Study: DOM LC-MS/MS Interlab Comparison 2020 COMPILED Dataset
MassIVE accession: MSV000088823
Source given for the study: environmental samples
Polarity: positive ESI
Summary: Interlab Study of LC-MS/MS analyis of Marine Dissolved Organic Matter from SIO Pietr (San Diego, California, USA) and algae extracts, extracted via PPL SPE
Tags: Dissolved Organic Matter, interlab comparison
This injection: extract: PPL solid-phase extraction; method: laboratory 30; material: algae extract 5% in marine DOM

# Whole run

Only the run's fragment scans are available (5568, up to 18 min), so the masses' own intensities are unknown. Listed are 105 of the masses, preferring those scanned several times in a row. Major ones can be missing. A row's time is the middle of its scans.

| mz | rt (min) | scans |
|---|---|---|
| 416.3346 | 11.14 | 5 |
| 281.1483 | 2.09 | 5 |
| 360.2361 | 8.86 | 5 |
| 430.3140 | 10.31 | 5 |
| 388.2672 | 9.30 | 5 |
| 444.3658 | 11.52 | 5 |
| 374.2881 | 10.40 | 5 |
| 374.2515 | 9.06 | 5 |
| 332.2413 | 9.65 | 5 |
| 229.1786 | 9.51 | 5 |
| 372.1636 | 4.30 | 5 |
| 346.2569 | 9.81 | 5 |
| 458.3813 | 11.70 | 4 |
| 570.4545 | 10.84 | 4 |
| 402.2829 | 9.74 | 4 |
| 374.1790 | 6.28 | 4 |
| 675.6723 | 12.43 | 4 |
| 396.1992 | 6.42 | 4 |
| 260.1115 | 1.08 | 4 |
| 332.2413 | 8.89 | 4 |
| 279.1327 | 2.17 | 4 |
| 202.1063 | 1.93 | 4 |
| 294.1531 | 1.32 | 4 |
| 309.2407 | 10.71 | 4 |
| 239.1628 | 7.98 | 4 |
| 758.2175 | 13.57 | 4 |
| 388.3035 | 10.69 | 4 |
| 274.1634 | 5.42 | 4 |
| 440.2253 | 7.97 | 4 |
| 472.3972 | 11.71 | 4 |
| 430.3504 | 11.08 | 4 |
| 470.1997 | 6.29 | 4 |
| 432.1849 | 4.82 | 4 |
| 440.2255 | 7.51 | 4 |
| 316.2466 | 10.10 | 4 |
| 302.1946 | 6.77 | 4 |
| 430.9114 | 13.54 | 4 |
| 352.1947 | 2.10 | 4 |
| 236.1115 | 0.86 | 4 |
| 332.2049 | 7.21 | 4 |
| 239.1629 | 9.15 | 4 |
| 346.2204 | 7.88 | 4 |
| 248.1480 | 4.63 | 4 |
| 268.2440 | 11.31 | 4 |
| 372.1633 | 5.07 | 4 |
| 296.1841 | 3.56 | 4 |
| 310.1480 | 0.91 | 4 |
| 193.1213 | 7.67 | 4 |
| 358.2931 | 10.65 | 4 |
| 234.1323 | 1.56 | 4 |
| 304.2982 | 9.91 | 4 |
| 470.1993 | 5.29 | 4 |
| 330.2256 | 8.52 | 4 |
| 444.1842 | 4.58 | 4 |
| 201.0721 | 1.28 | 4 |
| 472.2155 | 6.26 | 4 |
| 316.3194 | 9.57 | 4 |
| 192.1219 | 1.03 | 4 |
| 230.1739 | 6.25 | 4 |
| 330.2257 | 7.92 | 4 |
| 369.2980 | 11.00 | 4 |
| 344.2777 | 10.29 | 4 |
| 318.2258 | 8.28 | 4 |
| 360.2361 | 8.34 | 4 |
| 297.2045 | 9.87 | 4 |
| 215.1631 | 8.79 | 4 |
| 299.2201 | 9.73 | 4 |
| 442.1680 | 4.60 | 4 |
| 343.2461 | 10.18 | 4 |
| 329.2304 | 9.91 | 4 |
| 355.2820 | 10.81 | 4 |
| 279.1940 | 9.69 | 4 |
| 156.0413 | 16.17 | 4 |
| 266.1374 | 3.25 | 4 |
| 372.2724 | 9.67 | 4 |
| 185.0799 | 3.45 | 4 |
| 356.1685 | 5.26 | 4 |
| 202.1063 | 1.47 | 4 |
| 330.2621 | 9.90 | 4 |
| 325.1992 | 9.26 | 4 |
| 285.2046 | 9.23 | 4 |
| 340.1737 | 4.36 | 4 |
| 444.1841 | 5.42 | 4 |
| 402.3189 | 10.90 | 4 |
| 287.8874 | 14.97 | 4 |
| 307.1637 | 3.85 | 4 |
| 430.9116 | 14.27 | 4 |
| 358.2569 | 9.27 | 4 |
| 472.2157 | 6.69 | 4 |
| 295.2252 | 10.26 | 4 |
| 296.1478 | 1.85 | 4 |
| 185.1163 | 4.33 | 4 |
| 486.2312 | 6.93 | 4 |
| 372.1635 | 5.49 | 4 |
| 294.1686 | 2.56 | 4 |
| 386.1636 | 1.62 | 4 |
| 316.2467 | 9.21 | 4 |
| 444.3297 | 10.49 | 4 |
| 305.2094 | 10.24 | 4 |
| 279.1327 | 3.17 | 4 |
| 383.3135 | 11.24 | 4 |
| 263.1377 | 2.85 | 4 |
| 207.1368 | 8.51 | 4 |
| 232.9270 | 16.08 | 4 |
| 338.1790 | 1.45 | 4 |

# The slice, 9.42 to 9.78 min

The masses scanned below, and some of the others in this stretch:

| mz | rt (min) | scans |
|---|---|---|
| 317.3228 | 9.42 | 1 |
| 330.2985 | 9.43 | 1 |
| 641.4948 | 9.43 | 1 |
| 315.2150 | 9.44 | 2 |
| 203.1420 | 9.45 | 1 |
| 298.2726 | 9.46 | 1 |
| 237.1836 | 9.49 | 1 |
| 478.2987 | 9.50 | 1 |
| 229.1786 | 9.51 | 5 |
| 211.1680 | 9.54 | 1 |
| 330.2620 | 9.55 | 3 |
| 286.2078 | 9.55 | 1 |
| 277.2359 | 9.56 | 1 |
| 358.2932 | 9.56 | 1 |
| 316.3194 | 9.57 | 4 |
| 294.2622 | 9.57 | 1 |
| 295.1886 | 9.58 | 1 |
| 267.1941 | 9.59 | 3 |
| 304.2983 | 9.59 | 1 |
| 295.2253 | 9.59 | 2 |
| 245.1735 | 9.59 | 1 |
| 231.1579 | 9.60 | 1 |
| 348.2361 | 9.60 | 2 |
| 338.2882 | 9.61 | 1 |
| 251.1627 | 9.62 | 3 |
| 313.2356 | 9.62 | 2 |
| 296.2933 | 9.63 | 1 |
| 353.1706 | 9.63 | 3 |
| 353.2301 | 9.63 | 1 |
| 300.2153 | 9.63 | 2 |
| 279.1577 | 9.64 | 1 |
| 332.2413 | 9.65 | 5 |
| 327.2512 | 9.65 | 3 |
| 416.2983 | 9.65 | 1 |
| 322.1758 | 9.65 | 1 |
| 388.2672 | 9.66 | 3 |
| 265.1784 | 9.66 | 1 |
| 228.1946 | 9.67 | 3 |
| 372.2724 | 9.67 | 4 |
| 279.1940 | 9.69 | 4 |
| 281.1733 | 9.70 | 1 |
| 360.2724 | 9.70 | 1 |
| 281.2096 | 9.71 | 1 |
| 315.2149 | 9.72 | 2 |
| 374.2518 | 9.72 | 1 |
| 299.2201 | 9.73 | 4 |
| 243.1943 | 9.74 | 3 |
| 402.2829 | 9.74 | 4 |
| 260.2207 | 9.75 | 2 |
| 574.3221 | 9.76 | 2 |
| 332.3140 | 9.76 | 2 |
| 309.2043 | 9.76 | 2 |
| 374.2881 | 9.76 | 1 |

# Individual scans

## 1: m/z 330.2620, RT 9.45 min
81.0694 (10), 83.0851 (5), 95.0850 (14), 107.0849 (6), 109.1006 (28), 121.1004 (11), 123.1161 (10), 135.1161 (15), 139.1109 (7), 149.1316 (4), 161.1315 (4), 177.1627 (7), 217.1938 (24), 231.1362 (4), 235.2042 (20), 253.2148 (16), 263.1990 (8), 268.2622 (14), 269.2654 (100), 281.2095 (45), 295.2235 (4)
Ion C18H36NO4+, likely [M+NH4]+ of C18H32O4; structure open.
Peak assignments: 281.2095: C17H29O3+ | 268.2622: C17H34NO+ (CH2O3 lost) | 263.1990: C17H27O2+ | 253.2148: C16H29O2+ (C2H7NO2 lost) | 235.2042: C16H27O+ | 217.1938: C16H25+ | 177.1627: C13H21+ | 161.1315: C12H17+ | 149.1316: C11H17+ | 139.1109: C9H15O+ (C9H21NO3 lost) | 135.1161: C10H15+ | 123.1161: C9H15+ | 121.1004: C9H13+ | 109.1006: C8H13+ | 107.0849: C8H11+ | 95.0850: C7H11+ | 83.0851: C6H11+ | 81.0694: C6H9+

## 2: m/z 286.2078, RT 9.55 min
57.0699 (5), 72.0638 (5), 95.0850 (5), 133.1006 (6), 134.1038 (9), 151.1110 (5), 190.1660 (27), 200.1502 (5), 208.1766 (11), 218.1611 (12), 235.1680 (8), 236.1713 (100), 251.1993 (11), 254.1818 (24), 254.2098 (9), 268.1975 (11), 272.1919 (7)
Neutral losses: H2O to 268.1975, CH4O to 254.1818.

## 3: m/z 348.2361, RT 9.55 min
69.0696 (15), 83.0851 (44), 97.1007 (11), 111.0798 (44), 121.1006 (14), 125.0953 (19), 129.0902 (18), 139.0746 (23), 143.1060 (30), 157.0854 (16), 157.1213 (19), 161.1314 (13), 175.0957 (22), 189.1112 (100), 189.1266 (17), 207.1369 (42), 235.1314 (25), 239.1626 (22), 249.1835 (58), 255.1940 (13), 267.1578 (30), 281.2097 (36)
Ion C17H34NO6+, likely [M+NH4]+ of C17H30O6; structure open.
Peak assignments: 267.1578: C15H23O4+ | 255.1940: C15H27O3+ (C2H7NO3 lost) | 249.1835: C16H25O2+ | 239.1626: C14H23O3+ | 235.1314: C14H19O3+ | 189.1266: C13H17O+ | 189.1112: C9H17O4+ (C8H17NO2 lost) | 175.0957: C8H15O4+ (C9H19NO2 lost) | 161.1314: C12H17+ | 157.1213: C9H17O2+ (C8H17NO4 lost) | 157.0854: C8H13O3+ (C9H21NO3 lost) | 143.1060: C8H15O2+ | 139.0746: C8H11O2+ | 129.0902: C7H13O2+ | 125.0953: C8H13O+ | 121.1006: C9H13+ | 111.0798: C7H11O+ | 97.1007: C7H13+ | 83.0851: C6H11+ | 69.0696: C5H9+

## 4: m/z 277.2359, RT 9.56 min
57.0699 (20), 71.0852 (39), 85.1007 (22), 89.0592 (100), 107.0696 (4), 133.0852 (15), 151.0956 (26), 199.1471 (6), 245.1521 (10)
Ion C15H33O4+, likely [M+H]+ of C15H32O4; structure open. Class: Organooxygen compounds.
Possible structures for C15H32O4 [M+H]+ (probability): 2-[2-(2-nonoxyethoxy)ethoxy]ethanol, CCCCCCCCCOCCOCCOCCO (0.53) | none of these (0.47)
Peak assignments: 151.0956: C6H15O4+ (C9H18 lost) | 107.0696: C4H11O3+ (C11H22O lost) | 85.1007: C6H13+ (C9H20O4 lost) | 71.0852: C5H11+ | 57.0699: C4H9+

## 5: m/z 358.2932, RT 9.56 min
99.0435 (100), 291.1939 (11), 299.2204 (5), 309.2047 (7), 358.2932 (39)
Ion C20H40NO4+, likely [M]+ of C20H40NO4; structure open.
Possible structures for C20H40NO4 [M]+ (probability): CCCCCCCCCCCC(=O)OC(CC[N+](C)(C)C)CC(=O)O (in silico) (0.13) | none of these (0.87)
Peak assignments: 358.2932: precursor | 299.2204: C17H31O4+ (C3H9N lost) | 99.0435: C5H7O2+

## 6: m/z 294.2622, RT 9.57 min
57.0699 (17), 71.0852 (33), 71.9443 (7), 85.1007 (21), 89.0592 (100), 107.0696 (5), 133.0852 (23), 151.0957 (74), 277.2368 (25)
Appears at about the same time as scan 4, and together they fit one molecule, C15H32O4, as [M+H]+ there and [M+NH4]+ here. The ion is then C15H36NO4+.
Possible structures for C15H32O4 [M+NH4]+ (probability): 2-[2-(2-nonoxyethoxy)ethoxy]ethanol, CCCCCCCCCOCCOCCOCCO (0.49) | 2-[2-[2-(7-methyloctoxy)ethoxy]ethoxy]ethanol, CC(C)CCCCCCOCCOCCOCCO (0.04) | 2-[2-[2-(6-methyloctoxy)ethoxy]ethoxy]ethanol, CCC(C)CCCCCOCCOCCOCCO (0.04) | none of these (0.43)
Peak assignments: 277.2368: C15H33O4+ (NH3 lost) | 151.0957: C6H15O4+ (C9H21N lost) | 107.0696: C4H11O3+ (C11H25NO lost) | 85.1007: C6H13+ | 71.0852: C5H11+ | 57.0699: C4H9+

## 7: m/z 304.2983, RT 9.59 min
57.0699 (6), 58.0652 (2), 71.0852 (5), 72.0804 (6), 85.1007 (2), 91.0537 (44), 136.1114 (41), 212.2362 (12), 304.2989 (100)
Ion C21H38N+, likely [M]+ of C21H38N; structure open. Class: Benzene and substituted derivatives.
Peak assignments: 304.2989: precursor | 212.2362: C14H30N+ (C7H8 lost) | 136.1114: C9H14N+ (C12H24 lost) | 91.0537: C7H7+ | 85.1007: C6H13+ | 72.0804: C4H10N+ | 71.0852: C5H11+ | 58.0652: C3H8N+ | 57.0699: C4H9+

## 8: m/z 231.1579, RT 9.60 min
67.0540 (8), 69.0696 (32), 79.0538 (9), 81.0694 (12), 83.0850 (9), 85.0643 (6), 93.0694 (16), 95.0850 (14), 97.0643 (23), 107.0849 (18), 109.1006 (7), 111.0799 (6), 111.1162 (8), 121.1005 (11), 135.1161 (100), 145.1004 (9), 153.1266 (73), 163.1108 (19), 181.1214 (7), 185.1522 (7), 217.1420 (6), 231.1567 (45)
Ion formula C12H23O4+; adduct and structure open.
Peak assignments: 231.1567: precursor | 217.1420: C11H21O4+ (CH2 lost) | 185.1522: C11H21O2+ (CH2O2 lost) | 181.1214: C11H17O2+ | 163.1108: C11H15O+ | 153.1266: C10H17O+ (C2H6O3 lost) | 145.1004: C11H13+ | 135.1161: C10H15+ | 121.1005: C9H13+ | 111.1162: C8H15+ (C4H8O4 lost) | 111.0799: C7H11O+ (C5H12O3 lost) | 109.1006: C8H13+ (C4H10O4 lost) | 107.0849: C8H11+ | 97.0643: C6H9O+ (C6H14O3 lost) | 95.0850: C7H11+ (C5H12O4 lost) | 93.0694: C7H9+ | 85.0643: C5H9O+ (C7H14O3 lost) | 83.0850: C6H11+ (C6H12O4 lost) | 81.0694: C6H9+ (C6H14O4 lost) | 79.0538: C6H7+ | 69.0696: C5H9+ (C7H14O4 lost) | 67.0540: C5H7+ (C7H16O4 lost)

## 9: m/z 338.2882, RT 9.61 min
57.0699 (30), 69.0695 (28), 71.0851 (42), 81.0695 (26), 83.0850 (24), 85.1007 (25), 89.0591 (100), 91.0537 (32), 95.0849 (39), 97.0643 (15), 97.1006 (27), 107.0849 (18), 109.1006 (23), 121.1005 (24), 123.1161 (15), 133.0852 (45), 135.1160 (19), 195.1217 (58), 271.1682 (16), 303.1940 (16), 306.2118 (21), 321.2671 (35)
[M+NH4]+ of C17H36O5; a weak lead is 2-[2-[2-(2-nonoxyethoxy)ethoxy]ethoxy]ethanol, CCCCCCCCCOCCOCCOCCOCCO or something close to it. Class: Organooxygen compounds.
Possible structures for C17H36O5 [M+NH4]+ (probability): 2-[2-[2-(2-nonoxyethoxy)ethoxy]ethoxy]ethanol, CCCCCCCCCOCCOCCOCCOCCO (0.34) | none of these (0.66)
Peak assignments: 195.1217: C8H19O5+ (C9H21N lost) | 135.1160: C10H15+ | 123.1161: C9H15+ | 121.1005: C9H13+ | 109.1006: C8H13+ | 107.0849: C8H11+ | 97.1006: C7H13+ | 97.0643: C6H9O+ | 95.0849: C7H11+ | 91.0537: C7H7+ | 85.1007: C6H13+ | 83.0850: C6H11+ | 81.0695: C6H9+ | 71.0851: C5H11+ | 69.0695: C5H9+ | 57.0699: C4H9+

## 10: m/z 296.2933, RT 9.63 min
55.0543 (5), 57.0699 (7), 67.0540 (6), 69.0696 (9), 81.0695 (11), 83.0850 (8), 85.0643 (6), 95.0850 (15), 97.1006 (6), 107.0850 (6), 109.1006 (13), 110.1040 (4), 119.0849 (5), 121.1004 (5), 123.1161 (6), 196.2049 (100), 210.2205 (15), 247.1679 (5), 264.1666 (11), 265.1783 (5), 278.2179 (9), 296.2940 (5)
Ion C19H38NO+, likely [M+H]+ of C19H37NO; structure open.
Peak assignments: 296.2940: precursor | 210.2205: C14H28N+ (C5H10O lost) | 196.2049: C13H26N+ (C6H12O lost) | 123.1161: C9H15+ (C10H23NO lost) | 121.1004: C9H13+ | 119.0849: C9H11+ | 109.1006: C8H13+ (C11H25NO lost) | 107.0850: C8H11+ | 97.1006: C7H13+ (C12H25NO lost) | 95.0850: C7H11+ | 85.0643: C5H9O+ | 83.0850: C6H11+ | 81.0695: C6H9+ | 69.0696: C5H9+ | 67.0540: C5H7+ | 57.0699: C4H9+ | 55.0543: C4H7+

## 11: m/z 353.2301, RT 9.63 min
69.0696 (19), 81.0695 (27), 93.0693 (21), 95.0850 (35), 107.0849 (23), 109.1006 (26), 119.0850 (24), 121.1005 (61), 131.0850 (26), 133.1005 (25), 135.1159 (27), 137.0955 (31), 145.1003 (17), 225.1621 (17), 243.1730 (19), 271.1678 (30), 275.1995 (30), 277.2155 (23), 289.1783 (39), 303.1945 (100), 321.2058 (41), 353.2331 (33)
Ion C20H33O5+, likely [M+H]+ of C20H32O5; structure open.
Peak assignments: 353.2331: precursor | 303.1945: C19H27O3+ | 289.1783: C18H25O3+ | 277.2155: C18H29O2+ (C2H4O3 lost) | 275.1995: C18H27O2+ (C2H6O3 lost) | 271.1678: C18H23O2+ | 243.1730: C17H23O+ | 225.1621: C17H21+ | 145.1003: C11H13+ | 137.0955: C9H13O+ | 135.1159: C10H15+ | 133.1005: C10H13+ | 131.0850: C10H11+ | 121.1005: C9H13+ | 119.0850: C9H11+ | 109.1006: C8H13+ | 107.0849: C8H11+ | 95.0850: C7H11+ | 93.0693: C7H9+ | 81.0695: C6H9+ | 69.0696: C5H9+

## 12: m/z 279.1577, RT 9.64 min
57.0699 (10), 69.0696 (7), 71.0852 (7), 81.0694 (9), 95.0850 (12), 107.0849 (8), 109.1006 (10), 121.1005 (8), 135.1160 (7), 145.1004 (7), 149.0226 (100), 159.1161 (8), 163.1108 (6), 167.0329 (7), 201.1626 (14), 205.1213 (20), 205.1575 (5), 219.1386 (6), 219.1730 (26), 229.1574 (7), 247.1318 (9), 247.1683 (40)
Ion C16H23O4+, likely [M+H]+ of C16H22O4; structure open. Class: Benzene and substituted derivatives.
Peak assignments: 247.1318: C15H19O3+ (CH4O lost) | 205.1575: C14H21O+ (C2H2O3 lost) | 205.1213: C13H17O2+ (C3H6O2 lost) | 201.1626: C15H21+ (CH2O4 lost) | 167.0329: C8H7O4+ (C8H16 lost) | 163.1108: C11H15O+ (C5H8O3 lost) | 159.1161: C12H15+ (C4H8O4 lost) | 149.0226: C8H5O3+ (C8H18O lost) | 145.1004: C11H13+ (C5H10O4 lost) | 135.1160: C10H15+ (C6H8O4 lost) | 121.1005: C9H13+ (C7H10O4 lost) | 109.1006: C8H13+ (C8H10O4 lost) | 107.0849: C8H11+ (C8H12O4 lost) | 95.0850: C7H11+ (C9H12O4 lost) | 81.0694: C6H9+ (C10H14O4 lost) | 71.0852: C5H11+ | 69.0696: C5H9+ | 57.0699: C4H9+

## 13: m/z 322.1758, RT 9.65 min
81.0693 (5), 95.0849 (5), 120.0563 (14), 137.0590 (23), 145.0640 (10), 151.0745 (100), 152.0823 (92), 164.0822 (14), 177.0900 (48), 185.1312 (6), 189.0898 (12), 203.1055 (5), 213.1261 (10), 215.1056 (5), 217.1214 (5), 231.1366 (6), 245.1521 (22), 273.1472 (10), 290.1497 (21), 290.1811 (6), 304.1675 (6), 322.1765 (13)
Neutral losses: CH4O to 290.1497. Small ions: 151.0745 C9H11O2+, 137.0590 C8H9O2+, 81.0693 C6H9+.

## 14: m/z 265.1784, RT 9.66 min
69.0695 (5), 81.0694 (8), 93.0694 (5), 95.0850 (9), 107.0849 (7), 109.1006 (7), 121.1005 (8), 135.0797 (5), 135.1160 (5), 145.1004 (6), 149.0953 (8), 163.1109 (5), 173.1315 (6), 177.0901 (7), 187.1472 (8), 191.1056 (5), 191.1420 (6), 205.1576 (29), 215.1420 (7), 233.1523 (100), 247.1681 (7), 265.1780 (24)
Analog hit: Canangalia H | COC(=O)C=C(C)CCC1C(C)(O)CCC(O)C1(C)C | [M+H-2H2O]+ | delta +15.9949 | +O. That gives C16H25O3+. The link is tentative.
Peak assignments: 265.1780: precursor | 233.1523: C15H21O2+ (CH4O lost) | 215.1420: C15H19O+ | 205.1576: C14H21O+ (C2H4O2 lost) | 191.1420: C13H19O+ (C3H6O2 lost) | 191.1056: C12H15O2+ (C4H10O lost) | 177.0901: C11H13O2+ (C5H12O lost) | 173.1315: C13H17+ (C3H8O3 lost) | 163.1109: C11H15O+ (C5H10O2 lost) | 149.0953: C10H13O+ (C6H12O2 lost) | 145.1004: C11H13+ (C5H12O3 lost) | 135.1160: C10H15+ (C6H10O3 lost) | 135.0797: C9H11O+ (C7H14O2 lost) | 121.1005: C9H13+ (C7H12O3 lost) | 109.1006: C8H13+ (C8H12O3 lost) | 107.0849: C8H11+ (C8H14O3 lost) | 95.0850: C7H11+ (C9H14O3 lost) | 93.0694: C7H9+ (C9H16O3 lost) | 81.0694: C6H9+ (C10H16O3 lost) | 69.0695: C5H9+ (C11H16O3 lost)

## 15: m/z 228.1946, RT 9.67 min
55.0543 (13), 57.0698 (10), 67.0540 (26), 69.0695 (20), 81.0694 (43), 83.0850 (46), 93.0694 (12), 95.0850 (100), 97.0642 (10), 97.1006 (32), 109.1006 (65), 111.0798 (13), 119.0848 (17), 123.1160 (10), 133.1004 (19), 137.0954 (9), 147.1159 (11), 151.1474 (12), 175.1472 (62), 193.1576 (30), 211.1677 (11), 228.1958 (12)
Ion formula C13H26NO2+; adduct and structure open. Class: Fatty Acyls.
Peak assignments: 228.1958: precursor | 211.1677: C13H23O2+ (NH3 lost) | 193.1576: C13H21O+ (H2O + NH3 lost) | 175.1472: C13H19+ (2 H2O + NH3 lost) | 151.1474: C11H19+ (C2H7NO2 lost) | 147.1159: C11H15+ | 133.1004: C10H13+ | 123.1160: C9H15+ (C4H11NO2 lost) | 119.0848: C9H11+ | 111.0798: C7H11O+ (C6H15NO lost) | 109.1006: C8H13+ (C5H13NO2 lost) | 97.1006: C7H13+ (C6H13NO2 lost) | 97.0642: C6H9O+ (C7H17NO lost) | 95.0850: C7H11+ (C6H15NO2 lost) | 93.0694: C7H9+ | 83.0850: C6H11+ (C7H15NO2 lost) | 81.0694: C6H9+ (C7H17NO2 lost) | 69.0695: C5H9+ (C8H17NO2 lost) | 67.0540: C5H7+ (C8H19NO2 lost) | 57.0698: C4H9+ (C9H17NO2 lost) | 55.0543: C4H7+ (C9H19NO2 lost)

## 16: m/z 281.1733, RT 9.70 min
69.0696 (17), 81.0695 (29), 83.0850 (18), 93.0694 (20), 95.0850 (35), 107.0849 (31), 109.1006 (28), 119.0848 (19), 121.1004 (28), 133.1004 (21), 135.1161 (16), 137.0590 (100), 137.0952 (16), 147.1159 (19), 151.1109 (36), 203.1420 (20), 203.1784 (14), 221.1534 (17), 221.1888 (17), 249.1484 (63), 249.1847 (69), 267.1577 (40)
Ion formula C16H25O4+; adduct and structure open. Another ion of the same compound would help confirm this.
Peak assignments: 267.1577: C15H23O4+ (CH2 lost) | 203.1784: C15H23+ (CH2O4 lost) | 203.1420: C14H19O+ (C2H6O3 lost) | 151.1109: C10H15O+ (C6H10O3 lost) | 147.1159: C11H15+ (C5H10O4 lost) | 137.0952: C9H13O+ (C7H12O3 lost) | 137.0590: C8H9O2+ (C8H16O2 lost) | 135.1161: C10H15+ (C6H10O4 lost) | 133.1004: C10H13+ (C6H12O4 lost) | 121.1004: C9H13+ (C7H12O4 lost) | 119.0848: C9H11+ (C7H14O4 lost) | 109.1006: C8H13+ (C8H12O4 lost) | 107.0849: C8H11+ (C8H14O4 lost) | 95.0850: C7H11+ (C9H14O4 lost) | 93.0694: C7H9+ (C9H16O4 lost) | 83.0850: C6H11+ (C10H14O4 lost) | 81.0695: C6H9+ | 69.0696: C5H9+

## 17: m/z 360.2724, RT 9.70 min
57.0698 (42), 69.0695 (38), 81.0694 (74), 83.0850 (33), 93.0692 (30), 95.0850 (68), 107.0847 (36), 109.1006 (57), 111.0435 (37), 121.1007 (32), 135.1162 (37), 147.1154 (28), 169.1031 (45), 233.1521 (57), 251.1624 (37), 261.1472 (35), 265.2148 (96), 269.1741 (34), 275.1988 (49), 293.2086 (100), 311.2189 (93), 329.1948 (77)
Ion C19H38NO5+, likely [M+NH4]+ of C19H34O5; structure open.
Peak assignments: 293.2086: C18H29O3+ | 275.1988: C18H27O2+ | 265.2148: C17H29O2+ | 147.1154: C11H15+ | 135.1162: C10H15+ | 121.1007: C9H13+ | 111.0435: C6H7O2+ | 109.1006: C8H13+ | 107.0847: C8H11+ | 95.0850: C7H11+ | 93.0692: C7H9+ | 83.0850: C6H11+ | 81.0694: C6H9+ | 69.0695: C5H9+ | 57.0698: C4H9+

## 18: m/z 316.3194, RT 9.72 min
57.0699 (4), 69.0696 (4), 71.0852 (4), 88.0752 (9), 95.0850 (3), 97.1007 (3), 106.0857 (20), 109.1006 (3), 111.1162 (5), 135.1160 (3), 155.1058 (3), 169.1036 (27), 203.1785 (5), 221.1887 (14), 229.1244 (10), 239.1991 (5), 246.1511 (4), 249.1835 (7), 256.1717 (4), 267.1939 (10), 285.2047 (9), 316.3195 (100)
Ion formula C19H42NO2+; adduct and structure open.

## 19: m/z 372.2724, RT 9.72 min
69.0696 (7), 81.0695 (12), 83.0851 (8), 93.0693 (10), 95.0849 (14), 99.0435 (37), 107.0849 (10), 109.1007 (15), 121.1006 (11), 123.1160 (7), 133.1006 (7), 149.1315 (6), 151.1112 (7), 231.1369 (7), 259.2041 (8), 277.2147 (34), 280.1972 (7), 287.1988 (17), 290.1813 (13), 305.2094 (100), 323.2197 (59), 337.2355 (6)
Ion C20H38NO5+, likely [M+NH4]+ of C20H34O5; structure open.
Peak assignments: 337.2355: C20H33O4+ (H2O + NH3 lost) | 323.2197: C19H31O4+ | 305.2094: C19H29O3+ | 287.1988: C19H27O2+ | 277.2147: C18H29O2+ | 259.2041: C18H27O+ | 151.1112: C10H15O+ | 149.1315: C11H17+ | 133.1006: C10H13+ | 123.1160: C9H15+ | 121.1006: C9H13+ | 109.1007: C8H13+ | 107.0849: C8H11+ | 99.0435: C5H7O2+ | 95.0849: C7H11+ | 93.0693: C7H9+ | 83.0851: C6H11+ | 81.0695: C6H9+ | 69.0696: C5H9+

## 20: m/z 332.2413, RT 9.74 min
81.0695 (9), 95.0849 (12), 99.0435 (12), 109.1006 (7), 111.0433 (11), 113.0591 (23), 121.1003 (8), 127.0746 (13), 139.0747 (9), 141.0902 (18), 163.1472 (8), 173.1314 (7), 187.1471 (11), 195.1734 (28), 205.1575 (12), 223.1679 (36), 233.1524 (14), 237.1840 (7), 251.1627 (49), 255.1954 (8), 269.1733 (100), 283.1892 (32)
Ion C17H34NO5+, likely [M+NH4]+ of C17H30O5; structure open.
Peak assignments: 283.1892: C16H27O4+ | 269.1733: C15H25O4+ | 251.1627: C15H23O3+ | 237.1840: C15H25O2+ | 233.1524: C15H21O2+ | 223.1679: C14H23O2+ | 205.1575: C14H21O+ | 195.1734: C13H23O+ (C4H11NO4 lost) | 187.1471: C14H19+ | 173.1314: C13H17+ | 163.1472: C12H19+ | 141.0902: C8H13O2+ (C9H21NO3 lost) | 139.0747: C8H11O2+ | 127.0746: C7H11O2+ | 121.1003: C9H13+ | 113.0591: C6H9O2+ | 111.0433: C6H7O2+ | 109.1006: C8H13+ | 99.0435: C5H7O2+ | 95.0849: C7H11+ | 81.0695: C6H9+

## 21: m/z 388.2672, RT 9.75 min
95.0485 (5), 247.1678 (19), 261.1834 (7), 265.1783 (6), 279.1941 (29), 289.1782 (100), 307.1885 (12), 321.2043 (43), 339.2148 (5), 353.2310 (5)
Ion C20H38NO6+, likely [M+NH4]+ of C20H34O6; structure open.
Peak assignments: 353.2310: C20H33O5+ (H2O + NH3 lost) | 339.2148: C19H31O5+ | 321.2043: C19H29O4+ | 307.1885: C18H27O4+ | 289.1782: C18H25O3+ | 279.1941: C17H27O3+ | 261.1834: C17H25O2+ | 95.0485: C6H7O+

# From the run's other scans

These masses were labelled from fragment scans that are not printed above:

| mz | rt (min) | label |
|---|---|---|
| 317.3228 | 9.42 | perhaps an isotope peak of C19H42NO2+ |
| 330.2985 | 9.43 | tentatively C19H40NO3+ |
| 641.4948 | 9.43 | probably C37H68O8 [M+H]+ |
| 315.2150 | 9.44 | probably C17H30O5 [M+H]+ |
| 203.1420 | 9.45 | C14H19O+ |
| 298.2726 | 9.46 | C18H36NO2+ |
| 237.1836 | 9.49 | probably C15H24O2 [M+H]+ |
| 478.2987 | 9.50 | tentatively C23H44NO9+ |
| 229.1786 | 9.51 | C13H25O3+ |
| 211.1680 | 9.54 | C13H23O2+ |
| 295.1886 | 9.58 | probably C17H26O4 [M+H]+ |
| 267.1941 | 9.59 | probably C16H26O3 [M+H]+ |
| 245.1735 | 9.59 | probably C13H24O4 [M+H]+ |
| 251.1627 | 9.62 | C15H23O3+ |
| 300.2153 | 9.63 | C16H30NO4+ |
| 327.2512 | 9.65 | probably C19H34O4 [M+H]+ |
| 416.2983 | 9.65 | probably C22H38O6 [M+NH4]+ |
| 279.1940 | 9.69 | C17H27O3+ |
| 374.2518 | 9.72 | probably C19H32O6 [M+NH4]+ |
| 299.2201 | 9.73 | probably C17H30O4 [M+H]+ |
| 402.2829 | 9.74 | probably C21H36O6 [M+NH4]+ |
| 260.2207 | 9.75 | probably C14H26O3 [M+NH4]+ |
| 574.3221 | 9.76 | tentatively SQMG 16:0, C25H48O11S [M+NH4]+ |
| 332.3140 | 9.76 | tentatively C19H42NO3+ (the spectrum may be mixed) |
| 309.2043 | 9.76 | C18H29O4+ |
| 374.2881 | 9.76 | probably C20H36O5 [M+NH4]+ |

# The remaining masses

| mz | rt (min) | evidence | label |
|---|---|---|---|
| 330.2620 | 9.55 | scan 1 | probably C18H32O4 [M+NH4]+ |
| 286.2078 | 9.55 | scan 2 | unknown |
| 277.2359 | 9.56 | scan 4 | probably C15H32O4 [M+H]+ |
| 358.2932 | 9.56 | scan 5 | probably C20H40NO4 [M]+ |
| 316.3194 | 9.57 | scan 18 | probably C19H42NO2+ |
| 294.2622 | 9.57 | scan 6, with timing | probably [M+NH4]+ of the molecule that gives 277.2359 (C15H32O4) |
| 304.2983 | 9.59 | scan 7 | probably C21H38N [M]+ |
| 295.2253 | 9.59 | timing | probably [M+H-H2O]+ of the molecule that gives 330.2620 (C18H32O4) |
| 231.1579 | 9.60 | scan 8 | C12H23O4+ |
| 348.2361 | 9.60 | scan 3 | probably C17H30O6 [M+NH4]+ |
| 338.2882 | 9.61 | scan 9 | tentatively 2-[2-[2-(2-nonoxyethoxy)ethoxy]ethoxy]ethanol or an isomer, C17H36O5 [M+NH4]+, usually a lab contaminant |
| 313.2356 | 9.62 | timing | probably [M+H]+ of the molecule that gives 330.2620 (C18H32O4) |
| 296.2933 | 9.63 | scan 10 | probably C19H37NO [M+H]+ |
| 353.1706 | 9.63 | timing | probably [M+K]+ of the molecule that gives 332.2413 (C17H30O5) |
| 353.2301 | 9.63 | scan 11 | probably C20H32O5 [M+H]+ |
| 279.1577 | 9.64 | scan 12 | probably C16H22O4 [M+H]+ |
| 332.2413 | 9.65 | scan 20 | probably C17H30O5 [M+NH4]+ |
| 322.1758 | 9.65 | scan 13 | unknown |
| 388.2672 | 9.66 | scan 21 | probably C20H34O6 [M+NH4]+ |
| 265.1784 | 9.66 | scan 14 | C16H25O3+ |
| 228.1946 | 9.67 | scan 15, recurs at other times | C13H26NO2+ (perhaps background, or a peak's tail) |
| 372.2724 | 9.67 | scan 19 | probably C20H34O5 [M+NH4]+ |
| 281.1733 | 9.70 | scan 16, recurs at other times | probably C16H25O4+ (perhaps background, or a peak's tail) |
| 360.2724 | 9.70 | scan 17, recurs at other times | probably C19H34O5 [M+NH4]+ (perhaps background, or a peak's tail) |
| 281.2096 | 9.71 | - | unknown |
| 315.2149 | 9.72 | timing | probably [M+H]+ of the molecule that gives 332.2413 (C17H30O5) |
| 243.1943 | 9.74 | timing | probably [M+H]+ of the molecule that gives 260.2207 (C14H26O3) |

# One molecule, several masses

- At 9.55 min, 3 masses probably come from one molecule, C18H32O4: 330.2620 [M+NH4]+, 313.2356 [M+H]+ and 295.2253 [M+H-H2O]+.
- At 9.56 min, 2 masses probably come from one molecule, C15H32O4: 277.2359 [M+H]+ and 294.2622 [M+NH4]+.
- At 9.65 min, 3 masses probably come from one molecule, C17H30O5: 332.2413 [M+NH4]+, 315.2149 [M+H]+ and 353.1706 [M+K]+.
- At 9.75 min, 2 masses probably come from one molecule, C14H26O3: 260.2207 [M+NH4]+ and 243.1943 [M+H]+.